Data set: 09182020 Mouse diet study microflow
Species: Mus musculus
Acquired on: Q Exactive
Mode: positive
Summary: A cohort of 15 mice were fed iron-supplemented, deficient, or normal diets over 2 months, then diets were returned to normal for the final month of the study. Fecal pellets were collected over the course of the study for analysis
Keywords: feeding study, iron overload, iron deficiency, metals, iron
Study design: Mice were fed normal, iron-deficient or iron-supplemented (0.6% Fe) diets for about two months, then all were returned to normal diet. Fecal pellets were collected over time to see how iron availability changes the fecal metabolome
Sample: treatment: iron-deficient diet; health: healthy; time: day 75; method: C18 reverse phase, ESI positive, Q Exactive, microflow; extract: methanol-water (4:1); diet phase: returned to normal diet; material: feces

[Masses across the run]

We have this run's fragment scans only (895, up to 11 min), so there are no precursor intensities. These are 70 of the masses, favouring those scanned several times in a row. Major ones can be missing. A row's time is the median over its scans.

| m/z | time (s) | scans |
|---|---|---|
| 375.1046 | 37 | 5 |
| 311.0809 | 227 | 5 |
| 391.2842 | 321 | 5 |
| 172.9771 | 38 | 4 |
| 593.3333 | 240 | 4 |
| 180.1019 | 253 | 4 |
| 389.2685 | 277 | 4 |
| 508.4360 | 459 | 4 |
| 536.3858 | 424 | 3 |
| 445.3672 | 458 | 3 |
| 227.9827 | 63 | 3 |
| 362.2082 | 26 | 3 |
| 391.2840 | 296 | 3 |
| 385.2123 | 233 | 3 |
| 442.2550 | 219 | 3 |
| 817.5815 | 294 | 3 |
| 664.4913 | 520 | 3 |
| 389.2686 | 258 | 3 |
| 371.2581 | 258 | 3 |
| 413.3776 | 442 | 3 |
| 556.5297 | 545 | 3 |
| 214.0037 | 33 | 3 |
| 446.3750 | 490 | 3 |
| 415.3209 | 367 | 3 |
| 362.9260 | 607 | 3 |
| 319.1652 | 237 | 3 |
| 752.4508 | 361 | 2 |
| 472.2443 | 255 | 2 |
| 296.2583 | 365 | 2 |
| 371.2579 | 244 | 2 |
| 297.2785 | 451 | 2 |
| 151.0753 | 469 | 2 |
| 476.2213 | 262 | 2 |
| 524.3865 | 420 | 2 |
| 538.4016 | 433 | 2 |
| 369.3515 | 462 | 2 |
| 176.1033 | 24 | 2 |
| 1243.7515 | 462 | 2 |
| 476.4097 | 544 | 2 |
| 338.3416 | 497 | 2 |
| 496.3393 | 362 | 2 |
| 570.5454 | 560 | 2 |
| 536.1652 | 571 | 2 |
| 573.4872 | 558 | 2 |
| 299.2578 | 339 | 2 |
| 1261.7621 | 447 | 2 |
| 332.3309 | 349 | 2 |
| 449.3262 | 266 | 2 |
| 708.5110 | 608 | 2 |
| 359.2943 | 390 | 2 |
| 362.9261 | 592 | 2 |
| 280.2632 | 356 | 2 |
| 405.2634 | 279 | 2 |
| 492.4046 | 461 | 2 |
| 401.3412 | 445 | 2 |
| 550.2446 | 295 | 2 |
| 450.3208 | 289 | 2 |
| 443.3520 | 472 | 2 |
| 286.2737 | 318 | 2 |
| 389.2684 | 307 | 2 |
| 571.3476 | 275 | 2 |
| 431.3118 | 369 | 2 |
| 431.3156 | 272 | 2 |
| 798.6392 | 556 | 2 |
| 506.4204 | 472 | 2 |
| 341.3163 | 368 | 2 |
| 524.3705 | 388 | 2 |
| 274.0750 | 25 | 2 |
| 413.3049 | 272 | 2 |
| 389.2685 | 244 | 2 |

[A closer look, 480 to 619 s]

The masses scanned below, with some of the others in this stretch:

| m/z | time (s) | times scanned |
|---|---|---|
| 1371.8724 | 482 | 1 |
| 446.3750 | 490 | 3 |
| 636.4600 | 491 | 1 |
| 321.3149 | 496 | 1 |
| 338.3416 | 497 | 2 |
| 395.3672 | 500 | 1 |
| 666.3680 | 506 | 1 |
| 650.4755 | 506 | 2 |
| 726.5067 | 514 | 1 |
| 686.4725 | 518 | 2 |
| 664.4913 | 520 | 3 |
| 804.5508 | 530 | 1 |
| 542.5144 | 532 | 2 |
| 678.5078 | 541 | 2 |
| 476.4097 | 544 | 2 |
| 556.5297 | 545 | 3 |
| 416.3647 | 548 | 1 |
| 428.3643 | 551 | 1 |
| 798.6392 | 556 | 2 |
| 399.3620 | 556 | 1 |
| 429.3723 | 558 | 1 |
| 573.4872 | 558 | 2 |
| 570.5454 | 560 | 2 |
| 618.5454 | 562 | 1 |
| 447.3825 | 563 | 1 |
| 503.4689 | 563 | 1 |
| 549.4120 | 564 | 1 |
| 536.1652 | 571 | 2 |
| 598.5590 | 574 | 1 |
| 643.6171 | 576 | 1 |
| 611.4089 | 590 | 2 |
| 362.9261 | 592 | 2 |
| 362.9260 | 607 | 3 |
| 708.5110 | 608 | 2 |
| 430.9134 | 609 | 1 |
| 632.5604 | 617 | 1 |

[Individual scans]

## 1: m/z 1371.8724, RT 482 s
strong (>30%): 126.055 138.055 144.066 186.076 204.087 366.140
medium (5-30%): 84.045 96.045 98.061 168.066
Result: By mass alone: 168.066 C8H10NO3+, 144.066 C6H10NO3+, 138.055 C7H8NO2+, 126.055 C6H8NO2+, 98.061 C5H8NO+, 96.045 C5H6NO+, 84.045 C4H6NO+. No formula scored well. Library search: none.

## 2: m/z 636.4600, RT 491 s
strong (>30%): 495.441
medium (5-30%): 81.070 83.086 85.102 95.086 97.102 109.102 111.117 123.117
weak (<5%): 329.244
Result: Lipid: PE 28:0 (C33H66NO8P, [M+H]+). Only the total of carbons and double bonds is known.
Peak assignments:
  m/z 495.441 C31H59O4+
  m/z 123.117 C9H15+
  m/z 111.117 C8H15+
  m/z 109.102 C8H13+
  m/z 97.102 C7H13+
  m/z 95.086 C7H11+
  m/z 85.102 C6H13+
  m/z 83.086 C6H11+
  m/z 81.070 C6H9+

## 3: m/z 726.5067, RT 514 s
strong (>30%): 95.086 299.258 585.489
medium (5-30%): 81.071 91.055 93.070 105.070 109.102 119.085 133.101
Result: Lipid: PE 35:4 (C40H72NO8P, [M+H]+).
Peak assignments:
  m/z 585.489 C38H65O4+
  m/z 299.258 C18H35O3+
  m/z 133.101 C10H13+
  m/z 119.085 C9H11+
  m/z 109.102 C8H13+
  m/z 105.070 C8H9+
  m/z 95.086 C7H11+
  m/z 93.070 C7H9+
  m/z 91.055 C7H7+
  m/z 81.071 C6H9+

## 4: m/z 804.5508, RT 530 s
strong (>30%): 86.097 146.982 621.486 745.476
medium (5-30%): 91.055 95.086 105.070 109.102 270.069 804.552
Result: A weak lead: PC 36:4, C44H80NO8P, [M+Na]+.
Peak assignments:
  m/z 804.552 C44H80NNaO8P+ precursor
  m/z 146.982 C2H5NaO4P+
  m/z 109.102 C8H13+
  m/z 105.070 C8H9+
  m/z 95.086 C7H11+
  m/z 91.055 C7H7+
  m/z 86.097 C5H12N+

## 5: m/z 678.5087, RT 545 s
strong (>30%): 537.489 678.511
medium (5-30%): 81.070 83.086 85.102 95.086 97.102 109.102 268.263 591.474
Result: Fragments are those of a phosphatidylethanolamine. Mass fits PE 31:0, C36H72NO8P, as [M+H]+.
Peak assignments:
  m/z 678.511 C36H73NO8P+ precursor
  m/z 591.474 C33H68O6P+
  m/z 537.489 C34H65O4+
  m/z 268.263 C17H34NO+
  m/z 109.102 C8H13+
  m/z 97.102 C7H13+
  m/z 95.086 C7H11+
  m/z 85.102 C6H13+
  m/z 83.086 C6H11+
  m/z 81.070 C6H9+

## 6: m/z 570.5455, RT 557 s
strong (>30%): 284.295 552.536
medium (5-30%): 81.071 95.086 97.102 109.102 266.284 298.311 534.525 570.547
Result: C35H72NO4+; most likely C35H71NO4 as [M+H]+. No structure assigned. Likely class: Sphingolipids.
Peak assignments:
  m/z 570.547 C35H72NO4+ precursor
  m/z 552.536 C35H70NO3+
  m/z 534.525 C35H68NO2+
  m/z 298.311 C19H40NO+
  m/z 284.295 C18H38NO+
  m/z 266.284 C18H36N+
  m/z 109.102 C8H13+
  m/z 97.102 C7H13+
  m/z 95.086 C7H11+
  m/z 81.071 C6H9+

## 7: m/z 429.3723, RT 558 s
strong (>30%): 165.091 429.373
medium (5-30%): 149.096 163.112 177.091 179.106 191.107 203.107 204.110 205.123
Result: Composition C29H49O2+; not identified further. Likely class: Prenol lipids.
Peak assignments:
  m/z 429.373 C29H49O2+ precursor
  m/z 205.123 C13H17O2+
  m/z 203.107 C13H15O2+
  m/z 191.107 C12H15O2+
  m/z 179.106 C11H15O2+
  m/z 177.091 C11H13O2+
  m/z 165.091 C10H13O2+
  m/z 163.112 C11H15O+
  m/z 149.096 C10H13O+

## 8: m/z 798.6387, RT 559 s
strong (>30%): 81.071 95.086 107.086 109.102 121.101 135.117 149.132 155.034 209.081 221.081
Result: By mass alone: 149.132 C11H17+, 135.117 C10H15+, 121.101 C9H13+, 109.102 C8H13+, 107.086 C8H11+, 95.086 C7H11+. No formula scored well. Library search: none.

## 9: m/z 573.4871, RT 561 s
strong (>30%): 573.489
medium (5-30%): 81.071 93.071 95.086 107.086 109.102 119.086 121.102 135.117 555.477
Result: Composition C37H65O4+; not identified further.
Peak assignments:
  m/z 573.489 C37H65O4+ precursor
  m/z 555.477 C37H63O3+
  m/z 135.117 C10H15+
  m/z 121.102 C9H13+
  m/z 119.086 C9H11+
  m/z 109.102 C8H13+
  m/z 107.086 C8H11+
  m/z 95.086 C7H11+
  m/z 93.071 C7H9+
  m/z 81.071 C6H9+

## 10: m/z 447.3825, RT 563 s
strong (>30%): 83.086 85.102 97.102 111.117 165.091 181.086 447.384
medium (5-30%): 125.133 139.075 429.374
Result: Composition C29H51O3+; not identified further. Likely class: Prenol lipids.
Peak assignments:
  m/z 447.384 C29H51O3+ precursor
  m/z 429.374 C29H49O2+
  m/z 181.086 C10H13O3+
  m/z 165.091 C10H13O2+
  m/z 139.075 C8H11O2+
  m/z 125.133 C9H17+
  m/z 111.117 C8H15+
  m/z 97.102 C7H13+
  m/z 85.102 C6H13+
  m/z 83.086 C6H11+

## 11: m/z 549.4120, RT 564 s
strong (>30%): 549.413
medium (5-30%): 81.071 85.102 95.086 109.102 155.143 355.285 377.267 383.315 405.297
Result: By mass alone: 155.143 C10H19O+, 109.102 C8H13+, 95.086 C7H11+, 81.071 C6H9+. Ranked ion formulas (unconfirmed): C31H58NaO6+, score 0.26. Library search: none.

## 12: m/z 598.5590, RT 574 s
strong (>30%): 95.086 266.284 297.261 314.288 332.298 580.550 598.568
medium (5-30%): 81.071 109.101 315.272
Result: Precursor loses H2O to 580.550. By mass alone: 109.101 C8H13+, 95.086 C7H11+. Ranked ion formulas (unconfirmed): C37H76NO2S+, score 0.21. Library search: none.

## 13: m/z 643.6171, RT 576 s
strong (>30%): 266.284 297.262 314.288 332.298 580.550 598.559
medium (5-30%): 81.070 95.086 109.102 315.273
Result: Precursor loses C2H7N to 598.559. By mass alone: 109.102 C8H13+, 95.086 C7H11+, 81.070 C6H9+. No formula scored well. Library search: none.

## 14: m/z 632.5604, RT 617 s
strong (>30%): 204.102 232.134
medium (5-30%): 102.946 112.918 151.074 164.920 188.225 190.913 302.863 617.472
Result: Ranked ion formulas (unconfirmed): C40H74NO4+, score 0.36. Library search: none.

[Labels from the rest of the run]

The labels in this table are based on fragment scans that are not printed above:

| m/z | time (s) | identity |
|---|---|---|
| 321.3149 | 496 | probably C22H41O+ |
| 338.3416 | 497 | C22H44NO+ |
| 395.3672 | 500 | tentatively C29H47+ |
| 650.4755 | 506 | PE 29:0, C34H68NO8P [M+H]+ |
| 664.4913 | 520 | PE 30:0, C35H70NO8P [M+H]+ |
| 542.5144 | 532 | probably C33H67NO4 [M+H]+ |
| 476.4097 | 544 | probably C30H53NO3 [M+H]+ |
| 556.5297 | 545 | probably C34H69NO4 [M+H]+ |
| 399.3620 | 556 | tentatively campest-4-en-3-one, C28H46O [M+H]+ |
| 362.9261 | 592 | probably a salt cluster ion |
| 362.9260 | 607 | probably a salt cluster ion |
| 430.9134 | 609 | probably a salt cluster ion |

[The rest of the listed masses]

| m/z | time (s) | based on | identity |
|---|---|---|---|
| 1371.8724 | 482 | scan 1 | not assigned |
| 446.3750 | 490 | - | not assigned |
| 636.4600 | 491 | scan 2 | PE 28:0, C33H66NO8P [M+H]+ |
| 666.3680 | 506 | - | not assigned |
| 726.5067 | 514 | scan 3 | PE 35:4, C40H72NO8P [M+H]+ |
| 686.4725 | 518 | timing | probably [M+Na]+ of the molecule that gives 664.4913 (PE 30:0) |
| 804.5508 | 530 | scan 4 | tentatively PC 36:4, C44H80NO8P [M+Na]+ |
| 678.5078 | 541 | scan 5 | PE 31:0, C36H72NO8P [M+H]+ |
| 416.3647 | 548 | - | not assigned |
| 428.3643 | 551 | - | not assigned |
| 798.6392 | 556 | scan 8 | not assigned |
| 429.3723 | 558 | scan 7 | C29H49O2+ |
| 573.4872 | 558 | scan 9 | C37H65O4+ |
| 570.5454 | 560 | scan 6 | probably C35H71NO4 [M+H]+ |
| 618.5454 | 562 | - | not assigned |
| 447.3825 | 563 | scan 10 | C29H51O3+ |
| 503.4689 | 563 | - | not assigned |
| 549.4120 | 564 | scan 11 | not assigned |
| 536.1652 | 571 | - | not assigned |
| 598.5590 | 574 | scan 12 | not assigned |
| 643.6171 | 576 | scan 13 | not assigned |
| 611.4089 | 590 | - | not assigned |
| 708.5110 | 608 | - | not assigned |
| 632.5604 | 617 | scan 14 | not assigned |

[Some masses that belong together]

- At 520 s, 2 masses probably come from one molecule, PE 30:0 (C35H70NO8P): 664.4913 [M+H]+ and 686.4725 [M+Na]+.